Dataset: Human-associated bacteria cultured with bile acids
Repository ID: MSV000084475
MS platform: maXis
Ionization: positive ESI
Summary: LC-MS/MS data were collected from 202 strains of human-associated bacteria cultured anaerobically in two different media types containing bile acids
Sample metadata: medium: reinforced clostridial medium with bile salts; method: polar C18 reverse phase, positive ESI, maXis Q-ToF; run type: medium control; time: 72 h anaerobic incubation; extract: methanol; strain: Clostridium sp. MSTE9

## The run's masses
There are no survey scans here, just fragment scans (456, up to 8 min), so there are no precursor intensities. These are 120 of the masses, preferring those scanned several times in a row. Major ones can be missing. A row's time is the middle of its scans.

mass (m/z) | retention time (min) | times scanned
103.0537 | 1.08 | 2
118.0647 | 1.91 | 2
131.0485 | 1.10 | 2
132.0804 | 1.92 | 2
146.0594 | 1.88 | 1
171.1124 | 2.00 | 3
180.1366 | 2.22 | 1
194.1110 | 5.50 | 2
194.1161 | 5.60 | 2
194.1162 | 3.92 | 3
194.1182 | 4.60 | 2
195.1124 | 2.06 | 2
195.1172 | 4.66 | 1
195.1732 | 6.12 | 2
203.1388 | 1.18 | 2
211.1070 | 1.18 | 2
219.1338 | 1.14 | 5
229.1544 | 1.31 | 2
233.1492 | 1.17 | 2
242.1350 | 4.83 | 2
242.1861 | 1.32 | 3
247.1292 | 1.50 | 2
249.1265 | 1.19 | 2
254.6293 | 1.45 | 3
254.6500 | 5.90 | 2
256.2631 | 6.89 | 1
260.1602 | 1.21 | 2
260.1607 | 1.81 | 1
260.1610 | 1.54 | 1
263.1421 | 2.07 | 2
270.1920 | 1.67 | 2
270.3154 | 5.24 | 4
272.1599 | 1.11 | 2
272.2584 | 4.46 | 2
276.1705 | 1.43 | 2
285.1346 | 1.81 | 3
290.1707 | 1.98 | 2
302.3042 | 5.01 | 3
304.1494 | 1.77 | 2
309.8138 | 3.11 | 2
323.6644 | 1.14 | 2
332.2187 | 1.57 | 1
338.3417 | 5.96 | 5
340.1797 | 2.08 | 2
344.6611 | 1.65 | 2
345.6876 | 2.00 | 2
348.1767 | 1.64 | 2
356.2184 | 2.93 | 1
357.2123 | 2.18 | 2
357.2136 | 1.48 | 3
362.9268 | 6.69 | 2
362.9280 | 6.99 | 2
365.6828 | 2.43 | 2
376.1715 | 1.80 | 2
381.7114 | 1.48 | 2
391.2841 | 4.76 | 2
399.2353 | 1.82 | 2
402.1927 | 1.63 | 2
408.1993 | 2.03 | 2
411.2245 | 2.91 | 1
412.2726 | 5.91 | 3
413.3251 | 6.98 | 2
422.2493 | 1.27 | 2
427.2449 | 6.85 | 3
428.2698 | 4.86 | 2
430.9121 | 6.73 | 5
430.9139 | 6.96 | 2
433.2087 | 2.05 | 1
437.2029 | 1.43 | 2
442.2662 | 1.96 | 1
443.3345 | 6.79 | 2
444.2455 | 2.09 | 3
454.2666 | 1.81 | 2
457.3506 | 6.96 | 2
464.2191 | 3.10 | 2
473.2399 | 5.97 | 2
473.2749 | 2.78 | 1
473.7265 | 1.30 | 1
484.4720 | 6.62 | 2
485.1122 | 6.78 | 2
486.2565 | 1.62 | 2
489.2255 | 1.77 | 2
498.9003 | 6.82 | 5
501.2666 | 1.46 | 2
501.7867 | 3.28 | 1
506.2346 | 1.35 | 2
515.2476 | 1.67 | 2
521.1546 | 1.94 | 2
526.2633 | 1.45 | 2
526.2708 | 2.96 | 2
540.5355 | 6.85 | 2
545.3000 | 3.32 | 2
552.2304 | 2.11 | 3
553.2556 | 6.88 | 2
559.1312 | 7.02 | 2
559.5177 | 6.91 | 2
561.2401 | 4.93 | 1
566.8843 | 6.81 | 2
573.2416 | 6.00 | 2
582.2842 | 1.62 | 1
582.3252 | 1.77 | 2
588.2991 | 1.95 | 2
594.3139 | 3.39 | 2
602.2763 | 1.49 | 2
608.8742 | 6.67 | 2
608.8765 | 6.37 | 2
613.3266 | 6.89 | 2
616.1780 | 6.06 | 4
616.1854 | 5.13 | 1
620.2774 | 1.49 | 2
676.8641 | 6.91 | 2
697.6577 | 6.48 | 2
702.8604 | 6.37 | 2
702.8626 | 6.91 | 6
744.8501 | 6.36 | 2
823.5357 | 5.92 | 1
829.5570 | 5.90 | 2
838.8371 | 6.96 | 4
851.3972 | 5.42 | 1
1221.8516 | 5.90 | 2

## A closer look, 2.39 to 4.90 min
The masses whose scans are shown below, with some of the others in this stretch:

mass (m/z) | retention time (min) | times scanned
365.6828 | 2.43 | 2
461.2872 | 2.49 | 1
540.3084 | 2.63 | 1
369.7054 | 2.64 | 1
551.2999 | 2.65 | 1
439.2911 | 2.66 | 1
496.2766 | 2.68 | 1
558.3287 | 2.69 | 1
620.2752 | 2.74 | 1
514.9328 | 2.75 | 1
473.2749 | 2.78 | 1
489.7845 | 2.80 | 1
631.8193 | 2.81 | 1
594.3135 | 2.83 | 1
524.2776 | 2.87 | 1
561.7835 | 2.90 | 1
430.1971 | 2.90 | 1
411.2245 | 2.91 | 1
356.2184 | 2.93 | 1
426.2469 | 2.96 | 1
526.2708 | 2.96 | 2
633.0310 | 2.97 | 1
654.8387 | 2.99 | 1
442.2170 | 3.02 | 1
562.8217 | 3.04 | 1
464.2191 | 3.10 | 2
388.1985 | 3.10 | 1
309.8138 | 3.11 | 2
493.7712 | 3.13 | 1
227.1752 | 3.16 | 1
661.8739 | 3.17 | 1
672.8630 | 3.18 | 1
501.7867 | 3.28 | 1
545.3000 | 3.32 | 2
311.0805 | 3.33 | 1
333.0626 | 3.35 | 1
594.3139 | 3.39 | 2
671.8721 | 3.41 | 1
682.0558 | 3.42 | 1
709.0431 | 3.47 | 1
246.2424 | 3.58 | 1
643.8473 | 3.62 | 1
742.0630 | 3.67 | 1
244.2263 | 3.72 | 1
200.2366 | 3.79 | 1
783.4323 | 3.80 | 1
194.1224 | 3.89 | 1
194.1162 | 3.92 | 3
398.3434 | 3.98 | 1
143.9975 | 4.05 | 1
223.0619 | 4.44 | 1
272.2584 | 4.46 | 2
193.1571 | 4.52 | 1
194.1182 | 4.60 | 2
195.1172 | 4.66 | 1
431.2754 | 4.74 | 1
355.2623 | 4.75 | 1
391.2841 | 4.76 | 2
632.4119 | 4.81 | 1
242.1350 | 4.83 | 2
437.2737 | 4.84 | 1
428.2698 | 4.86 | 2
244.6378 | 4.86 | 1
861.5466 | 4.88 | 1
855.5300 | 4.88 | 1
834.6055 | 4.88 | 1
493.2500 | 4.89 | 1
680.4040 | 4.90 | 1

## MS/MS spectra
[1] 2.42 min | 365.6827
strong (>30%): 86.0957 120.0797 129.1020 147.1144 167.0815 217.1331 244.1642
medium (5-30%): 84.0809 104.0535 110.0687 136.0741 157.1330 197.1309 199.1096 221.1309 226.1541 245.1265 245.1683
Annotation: By mass alone: 86.0957 C5H12N+, 84.0809 C5H10N+. Commonly read as 86.0957 (leucine or isoleucine immonium), 84.0809 (lysine or pipecolate immonium), though other structures fit. Formula: undetermined. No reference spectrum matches.

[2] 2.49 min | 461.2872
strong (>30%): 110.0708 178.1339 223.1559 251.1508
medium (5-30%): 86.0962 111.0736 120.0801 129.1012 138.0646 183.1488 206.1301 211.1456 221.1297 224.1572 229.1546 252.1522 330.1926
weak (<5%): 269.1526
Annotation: By mass alone: 120.0801 C8H10N+, 110.0708 C5H8N3+, 86.0962 C5H12N+. Commonly read as 110.0708 (histidine immonium), 86.0962 (leucine or isoleucine immonium), though other structures fit. Formula: undetermined. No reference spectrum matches.

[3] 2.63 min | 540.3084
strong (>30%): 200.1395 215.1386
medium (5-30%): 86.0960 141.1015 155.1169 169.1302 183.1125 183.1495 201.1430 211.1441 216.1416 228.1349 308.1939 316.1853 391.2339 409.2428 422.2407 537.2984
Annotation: By mass alone: 86.0960 C5H12N+. Commonly read as 86.0960 (leucine or isoleucine immonium), though other structures fit. Formula: undetermined. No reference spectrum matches.

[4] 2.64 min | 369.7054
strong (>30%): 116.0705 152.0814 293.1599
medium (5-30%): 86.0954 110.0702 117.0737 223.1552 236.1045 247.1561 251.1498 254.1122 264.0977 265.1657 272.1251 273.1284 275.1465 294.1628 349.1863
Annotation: By mass alone: 152.0814 C7H10N3O+, 116.0705 C5H10NO2+. Formula: undetermined. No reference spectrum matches.

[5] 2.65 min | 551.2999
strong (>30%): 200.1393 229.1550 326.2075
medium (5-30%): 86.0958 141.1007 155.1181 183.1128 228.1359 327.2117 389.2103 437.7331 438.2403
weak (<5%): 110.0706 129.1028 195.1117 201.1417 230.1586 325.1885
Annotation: By mass alone: 155.1181 C8H15N2O+, 86.0958 C5H12N+. Formula: undetermined. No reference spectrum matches.

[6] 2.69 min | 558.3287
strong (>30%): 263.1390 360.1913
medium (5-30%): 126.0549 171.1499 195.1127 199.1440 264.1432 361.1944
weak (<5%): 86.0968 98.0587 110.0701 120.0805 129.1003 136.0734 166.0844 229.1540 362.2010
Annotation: [M+H]+ of C29H43N5O6; probably CC(C)C(N)C(=O)NC(C(=O)N1CCCC1C(=O)N1CCCC1C(=O)NC(Cc1ccccc1)C(=O)O)C(C)C or a near isomer. Class: Polypeptides.
Assigned peaks: 360.1913 C19H26N3O4+ (loss of C10H18N2O2) | 263.1390 C14H19N2O3+ | 199.1440 C10H19N2O2+ | 195.1127 C10H15N2O2+ | 171.1499 C9H19N2O+ | 126.0549 C6H8NO2+

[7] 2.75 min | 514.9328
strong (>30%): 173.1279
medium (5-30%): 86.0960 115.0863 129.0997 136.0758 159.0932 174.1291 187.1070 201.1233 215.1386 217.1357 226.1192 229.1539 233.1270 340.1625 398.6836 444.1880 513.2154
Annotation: By mass alone: 136.0758 C8H10NO+, 115.0863 C5H11N2O+, 86.0960 C5H12N+. Commonly read as 136.0758 (tyrosine immonium), 86.0960 (leucine or isoleucine immonium), though other structures fit. Formula: undetermined. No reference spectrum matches.

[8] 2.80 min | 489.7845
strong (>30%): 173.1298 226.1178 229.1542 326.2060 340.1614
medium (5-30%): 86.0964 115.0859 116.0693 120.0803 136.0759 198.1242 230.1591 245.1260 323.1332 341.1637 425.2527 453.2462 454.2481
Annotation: By mass alone: 136.0759 C8H10NO+, 120.0803 C8H10N+, 115.0859 C5H11N2O+, 86.0964 C5H12N+. Commonly read as 86.0964 (leucine or isoleucine immonium), though other structures fit. Formula: undetermined. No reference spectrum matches.

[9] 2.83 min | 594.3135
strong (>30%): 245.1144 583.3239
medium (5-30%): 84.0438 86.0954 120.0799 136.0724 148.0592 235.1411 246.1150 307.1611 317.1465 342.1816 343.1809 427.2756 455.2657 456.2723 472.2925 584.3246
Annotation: By mass alone: 120.0799 C8H10N+, 84.0438 C4H6NO+. Formula: undetermined. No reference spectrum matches.

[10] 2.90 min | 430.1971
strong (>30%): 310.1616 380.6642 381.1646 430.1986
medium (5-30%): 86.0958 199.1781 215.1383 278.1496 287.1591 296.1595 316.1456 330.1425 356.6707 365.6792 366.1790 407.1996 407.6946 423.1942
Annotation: Precursor loses CH2O2 + H2O to 366.1790. By mass alone: 86.0958 C5H12N+. Formula: undetermined. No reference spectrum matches.

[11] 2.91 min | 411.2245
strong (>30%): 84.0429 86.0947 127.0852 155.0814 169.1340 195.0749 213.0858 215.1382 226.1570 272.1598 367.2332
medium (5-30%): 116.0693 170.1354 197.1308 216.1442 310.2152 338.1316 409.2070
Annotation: Ion formula probably C19H31N4O6+. This scan alone may not settle the call.
Assigned peaks: 367.2332 C18H31N4O4+ (loss of CO2) | 272.1598 C12H22N3O4+ (loss of C7H9NO2) | 215.1382 C10H19N2O3+ (loss of C9H12N2O3) | 213.0858 C9H13N2O4+ (loss of C10H18N2O2) | 169.1340 C9H17N2O+ | 155.0814 C7H11N2O2+

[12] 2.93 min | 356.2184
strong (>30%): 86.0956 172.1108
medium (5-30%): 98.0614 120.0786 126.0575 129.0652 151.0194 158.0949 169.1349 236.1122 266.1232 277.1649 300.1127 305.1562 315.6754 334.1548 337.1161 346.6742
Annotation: Ion formula probably C17H30N3O5+. This scan alone may not settle the call.

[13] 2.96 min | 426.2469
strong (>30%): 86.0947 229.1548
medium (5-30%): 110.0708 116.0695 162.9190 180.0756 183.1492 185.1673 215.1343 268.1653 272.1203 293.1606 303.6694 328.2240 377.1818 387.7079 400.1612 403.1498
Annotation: Ion formula probably C22H36NO7+. This scan alone may not settle the call. Much of the strong signal is not assigned to this ion.

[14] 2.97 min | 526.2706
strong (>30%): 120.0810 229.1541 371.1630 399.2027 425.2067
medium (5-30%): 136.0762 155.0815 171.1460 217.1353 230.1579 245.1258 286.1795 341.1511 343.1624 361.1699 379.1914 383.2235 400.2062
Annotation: By mass alone: 136.0762 C8H10NO+, 120.0810 C8H10N+. Commonly read as 136.0762 (tyrosine immonium), 120.0810 (phenylalanine immonium), though other structures fit. Formula: undetermined. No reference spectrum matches.

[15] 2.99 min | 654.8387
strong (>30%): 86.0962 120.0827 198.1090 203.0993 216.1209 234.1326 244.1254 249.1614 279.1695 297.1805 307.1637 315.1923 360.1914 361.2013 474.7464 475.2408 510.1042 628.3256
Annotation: By mass alone: 86.0962 C5H12N+. Commonly read as 86.0962 (leucine or isoleucine immonium), though other structures fit. Formula: undetermined. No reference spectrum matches.

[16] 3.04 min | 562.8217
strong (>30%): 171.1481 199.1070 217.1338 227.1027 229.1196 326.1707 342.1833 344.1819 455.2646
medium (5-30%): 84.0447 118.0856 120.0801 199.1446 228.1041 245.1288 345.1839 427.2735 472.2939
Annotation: By mass alone: 120.0801 C8H10N+, 118.0856 C5H12NO2+, 84.0447 C4H6NO+. Commonly read as 120.0801 (phenylalanine immonium), 84.0447 (glutamate or glutamine fragment), though other structures fit. Formula: undetermined. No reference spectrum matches.

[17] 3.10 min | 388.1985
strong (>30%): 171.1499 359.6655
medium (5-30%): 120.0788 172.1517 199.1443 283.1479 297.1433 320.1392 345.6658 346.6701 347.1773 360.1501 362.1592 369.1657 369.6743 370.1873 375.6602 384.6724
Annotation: Precursor loses H2O to 370.1873. By mass alone: 171.1499 C9H19N2O+. Formula: undetermined. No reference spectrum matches.

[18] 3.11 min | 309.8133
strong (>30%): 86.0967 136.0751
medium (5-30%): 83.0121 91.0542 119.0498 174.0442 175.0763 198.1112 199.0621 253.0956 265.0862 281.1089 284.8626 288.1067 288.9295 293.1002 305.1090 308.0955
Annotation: By mass alone: 91.0542 C7H7+, 86.0967 C5H12N+, 83.0121 C4H3O2+. Commonly read as 86.0967 (leucine or isoleucine immonium), though other structures fit. Formula: undetermined. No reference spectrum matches.

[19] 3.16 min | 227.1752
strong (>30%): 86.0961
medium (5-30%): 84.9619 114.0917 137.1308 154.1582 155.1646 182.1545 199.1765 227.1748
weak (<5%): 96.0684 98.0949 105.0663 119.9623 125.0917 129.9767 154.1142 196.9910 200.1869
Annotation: Composition C12H23N2O2+; not identified further. Class: Carboxylic acids and derivatives. This scan alone may not settle the call.
Assigned peaks: 227.1748 precursor | 182.1545 C11H20NO+ (loss of CH3NO) | 154.1582 C10H20N+ (loss of C2H3NO2) | 114.0917 C6H12NO+ (loss of C6H11NO) | 86.0961 C5H12N+ (loss of C7H11NO2)

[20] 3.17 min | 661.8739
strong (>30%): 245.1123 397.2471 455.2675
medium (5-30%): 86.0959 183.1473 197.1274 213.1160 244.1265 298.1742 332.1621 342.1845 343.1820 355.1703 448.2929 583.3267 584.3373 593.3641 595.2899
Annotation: By mass alone: 86.0959 C5H12N+. Commonly read as 86.0959 (leucine or isoleucine immonium), though other structures fit. Formula: undetermined. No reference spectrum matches.

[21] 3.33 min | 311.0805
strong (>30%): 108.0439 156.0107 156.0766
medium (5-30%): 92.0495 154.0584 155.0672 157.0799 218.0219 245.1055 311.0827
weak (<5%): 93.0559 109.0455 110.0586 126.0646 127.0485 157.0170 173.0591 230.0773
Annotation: Putatively Sulfadimethoxine (C12H14N4O4S, [M+H]+): COc1cc(NS(=O)(=O)c2ccc(N)cc2)nc(OC)n1 The isomer Sulfadoxine (COc1ncnc(NS(=O)(=O)c2ccc(N)cc2)c1OC) fits about as well. Class: Benzenoids / Benzene and substituted derivatives.
Assigned peaks: 311.0827 precursor | 218.0219 C6H8N3O4S+ (loss of C6H7N) | 156.0766 C6H10N3O2+ (loss of C6H5NO2S) | 156.0107 C6H6NO2S+ (loss of C6H9N3O2) | 108.0439 C6H6NO+ | 92.0495 C6H6N+

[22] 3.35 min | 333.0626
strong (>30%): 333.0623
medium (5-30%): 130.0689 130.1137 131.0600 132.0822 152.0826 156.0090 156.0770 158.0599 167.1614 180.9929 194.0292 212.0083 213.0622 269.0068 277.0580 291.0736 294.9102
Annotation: Elutes with scan 21, and together they fit one molecule, C12H14N4O4S, as [M+H]+ there and [M+Na]+ here. So this ion is probably C12H14N4NaO4S+.

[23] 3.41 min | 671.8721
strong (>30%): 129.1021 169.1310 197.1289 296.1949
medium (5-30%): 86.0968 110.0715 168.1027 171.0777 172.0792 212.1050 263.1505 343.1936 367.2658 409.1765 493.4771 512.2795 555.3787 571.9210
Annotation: By mass alone: 168.1027 C9H14NO2+, 86.0968 C5H12N+. Commonly read as 86.0968 (leucine or isoleucine immonium), though other structures fit. Formula: undetermined. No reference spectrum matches.

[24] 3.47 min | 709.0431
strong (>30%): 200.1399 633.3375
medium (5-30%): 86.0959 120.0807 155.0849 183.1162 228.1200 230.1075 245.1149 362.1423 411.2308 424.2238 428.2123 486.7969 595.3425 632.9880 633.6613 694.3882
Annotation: By mass alone: 155.0849 C12H11+, 120.0807 C8H10N+, 86.0959 C5H12N+. Commonly read as 120.0807 (phenylalanine immonium), 86.0959 (leucine or isoleucine immonium), though other structures fit. Formula: undetermined. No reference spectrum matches.

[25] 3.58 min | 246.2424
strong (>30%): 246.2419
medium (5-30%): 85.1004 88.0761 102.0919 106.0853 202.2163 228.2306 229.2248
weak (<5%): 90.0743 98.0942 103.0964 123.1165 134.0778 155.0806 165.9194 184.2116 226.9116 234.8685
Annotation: C14H32NO2+; most likely C14H31NO2 as [M+H]+. No structure assigned.

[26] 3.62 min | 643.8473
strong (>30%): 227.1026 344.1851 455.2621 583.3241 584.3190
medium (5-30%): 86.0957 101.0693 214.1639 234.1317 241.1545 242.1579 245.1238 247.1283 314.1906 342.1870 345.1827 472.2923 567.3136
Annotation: By mass alone: 86.0957 C5H12N+. Commonly read as 86.0957 (leucine or isoleucine immonium), though other structures fit. Formula: undetermined. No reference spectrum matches.

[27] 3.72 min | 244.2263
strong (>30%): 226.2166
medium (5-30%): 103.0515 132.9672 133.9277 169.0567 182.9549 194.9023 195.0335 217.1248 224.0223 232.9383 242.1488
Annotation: Ion formula probably C14H30NO2+.
Assigned peaks: 226.2166 C14H28NO+ (loss of H2O)

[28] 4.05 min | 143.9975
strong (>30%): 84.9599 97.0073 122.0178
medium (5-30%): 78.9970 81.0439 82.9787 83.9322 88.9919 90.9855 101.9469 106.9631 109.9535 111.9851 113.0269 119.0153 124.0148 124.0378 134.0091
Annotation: Formula: undetermined. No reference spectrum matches.

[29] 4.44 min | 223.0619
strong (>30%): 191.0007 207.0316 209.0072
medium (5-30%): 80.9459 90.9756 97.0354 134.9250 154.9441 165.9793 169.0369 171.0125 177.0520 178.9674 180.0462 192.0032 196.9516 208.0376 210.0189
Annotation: Probably not a sample metabolite as such: iron adduct ion, FeC7H19O4+. This scan alone may not settle the call.

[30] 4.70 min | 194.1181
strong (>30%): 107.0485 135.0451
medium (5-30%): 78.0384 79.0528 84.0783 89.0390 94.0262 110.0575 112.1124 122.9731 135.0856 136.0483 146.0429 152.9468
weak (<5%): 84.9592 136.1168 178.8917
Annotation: Composition C11H16NO2+; not identified further. This scan alone may not settle the call.

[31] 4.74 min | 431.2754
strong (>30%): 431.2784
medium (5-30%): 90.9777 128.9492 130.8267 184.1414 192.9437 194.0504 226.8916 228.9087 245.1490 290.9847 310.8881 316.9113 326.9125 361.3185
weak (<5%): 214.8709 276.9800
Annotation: Ion formula probably C24H40NaO5+. This scan alone may not settle the call.

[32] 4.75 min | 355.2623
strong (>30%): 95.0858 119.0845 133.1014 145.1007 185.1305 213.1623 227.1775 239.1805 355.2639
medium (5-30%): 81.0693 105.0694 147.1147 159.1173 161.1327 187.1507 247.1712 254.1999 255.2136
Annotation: Composition C24H35O2+; not identified further.

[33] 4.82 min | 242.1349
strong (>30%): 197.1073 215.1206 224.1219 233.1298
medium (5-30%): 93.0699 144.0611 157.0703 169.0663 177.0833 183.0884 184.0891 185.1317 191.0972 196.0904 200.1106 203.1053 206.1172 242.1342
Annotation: Formula: undetermined. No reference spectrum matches.

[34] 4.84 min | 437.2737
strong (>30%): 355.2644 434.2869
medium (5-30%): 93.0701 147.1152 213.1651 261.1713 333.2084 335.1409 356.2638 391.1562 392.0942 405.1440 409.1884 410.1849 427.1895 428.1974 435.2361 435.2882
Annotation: Ion formula probably C25H41O4S+. This scan alone may not settle the call. Much of the strong signal is not assigned to this ion.

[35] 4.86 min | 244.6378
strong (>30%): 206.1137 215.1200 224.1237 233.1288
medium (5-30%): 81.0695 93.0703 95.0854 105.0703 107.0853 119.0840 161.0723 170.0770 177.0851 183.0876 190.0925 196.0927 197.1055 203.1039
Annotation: Formula: undetermined. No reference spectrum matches.

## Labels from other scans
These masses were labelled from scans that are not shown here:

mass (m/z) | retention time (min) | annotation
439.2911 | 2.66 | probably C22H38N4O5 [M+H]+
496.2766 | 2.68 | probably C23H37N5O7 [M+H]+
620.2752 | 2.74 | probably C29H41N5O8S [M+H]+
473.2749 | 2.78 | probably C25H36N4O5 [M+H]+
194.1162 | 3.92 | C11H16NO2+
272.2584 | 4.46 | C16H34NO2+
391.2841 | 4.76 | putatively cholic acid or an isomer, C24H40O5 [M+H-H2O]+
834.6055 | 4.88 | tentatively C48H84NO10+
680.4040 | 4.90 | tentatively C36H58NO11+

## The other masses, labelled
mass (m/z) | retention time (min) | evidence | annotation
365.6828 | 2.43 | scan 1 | unassigned
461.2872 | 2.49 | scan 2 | unassigned
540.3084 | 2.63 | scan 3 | unassigned
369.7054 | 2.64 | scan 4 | unassigned
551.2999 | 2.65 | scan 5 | unassigned
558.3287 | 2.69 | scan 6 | likely CC(C)C(N)C(=O)NC(C(=O)N1CCCC1C(=O)N1CCCC1C(=O)NC(Cc1ccccc1)C(=O)O)C(C)C or an isomer, C29H43N5O6 [M+H]+
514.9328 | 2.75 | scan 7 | unassigned
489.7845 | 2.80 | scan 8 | unassigned
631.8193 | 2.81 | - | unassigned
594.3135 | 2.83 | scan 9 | unassigned
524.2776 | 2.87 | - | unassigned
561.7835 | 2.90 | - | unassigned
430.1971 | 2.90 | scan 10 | unassigned
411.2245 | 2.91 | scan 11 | tentatively C19H31N4O6+
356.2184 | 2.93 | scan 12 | tentatively C17H30N3O5+
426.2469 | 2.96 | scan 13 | tentatively C22H36NO7+ (the spectrum may be mixed)
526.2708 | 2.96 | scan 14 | unassigned
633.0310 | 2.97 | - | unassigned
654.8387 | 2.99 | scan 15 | unassigned
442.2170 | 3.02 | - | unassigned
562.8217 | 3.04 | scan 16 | unassigned
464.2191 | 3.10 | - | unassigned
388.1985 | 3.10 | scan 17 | unassigned
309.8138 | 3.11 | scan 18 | unassigned
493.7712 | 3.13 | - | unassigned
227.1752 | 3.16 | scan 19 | probably C12H23N2O2+
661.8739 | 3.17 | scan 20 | unassigned
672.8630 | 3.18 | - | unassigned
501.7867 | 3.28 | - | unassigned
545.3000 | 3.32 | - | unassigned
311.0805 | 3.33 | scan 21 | putatively Sulfadimethoxine or an isomer, C12H14N4O4S [M+H]+, often an added standard
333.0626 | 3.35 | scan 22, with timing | probably [M+Na]+ of the molecule that gives 311.0805 (putatively Sulfadimethoxine or an isomer), often an added standard
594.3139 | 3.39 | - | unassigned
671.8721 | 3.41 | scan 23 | unassigned
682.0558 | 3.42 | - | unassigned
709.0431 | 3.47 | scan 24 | unassigned
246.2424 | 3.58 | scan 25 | probably C14H31NO2 [M+H]+
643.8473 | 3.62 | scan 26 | unassigned
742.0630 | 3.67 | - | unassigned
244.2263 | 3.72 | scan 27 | tentatively C14H30NO2+
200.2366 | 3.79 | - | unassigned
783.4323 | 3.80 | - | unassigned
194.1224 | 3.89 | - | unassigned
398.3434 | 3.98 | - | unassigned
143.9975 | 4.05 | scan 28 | unassigned
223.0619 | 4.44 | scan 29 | probably an iron adduct ion
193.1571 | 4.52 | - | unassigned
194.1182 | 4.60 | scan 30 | probably C11H16NO2+
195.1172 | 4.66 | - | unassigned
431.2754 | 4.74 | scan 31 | tentatively C24H40NaO5+
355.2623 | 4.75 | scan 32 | probably C24H35O2+
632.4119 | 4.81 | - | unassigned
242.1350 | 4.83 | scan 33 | unassigned
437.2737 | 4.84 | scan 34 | tentatively C25H41O4S+ (the spectrum may be mixed)
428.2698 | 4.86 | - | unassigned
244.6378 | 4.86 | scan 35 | unassigned
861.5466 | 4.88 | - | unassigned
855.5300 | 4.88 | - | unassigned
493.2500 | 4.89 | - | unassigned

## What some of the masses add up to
- At 3.33 min, 2 masses probably come from one molecule, putatively Sulfadimethoxine or an isomer (C12H14N4O4S), often an added standard: 311.0805 [M+H]+ and 333.0626 [M+Na]+.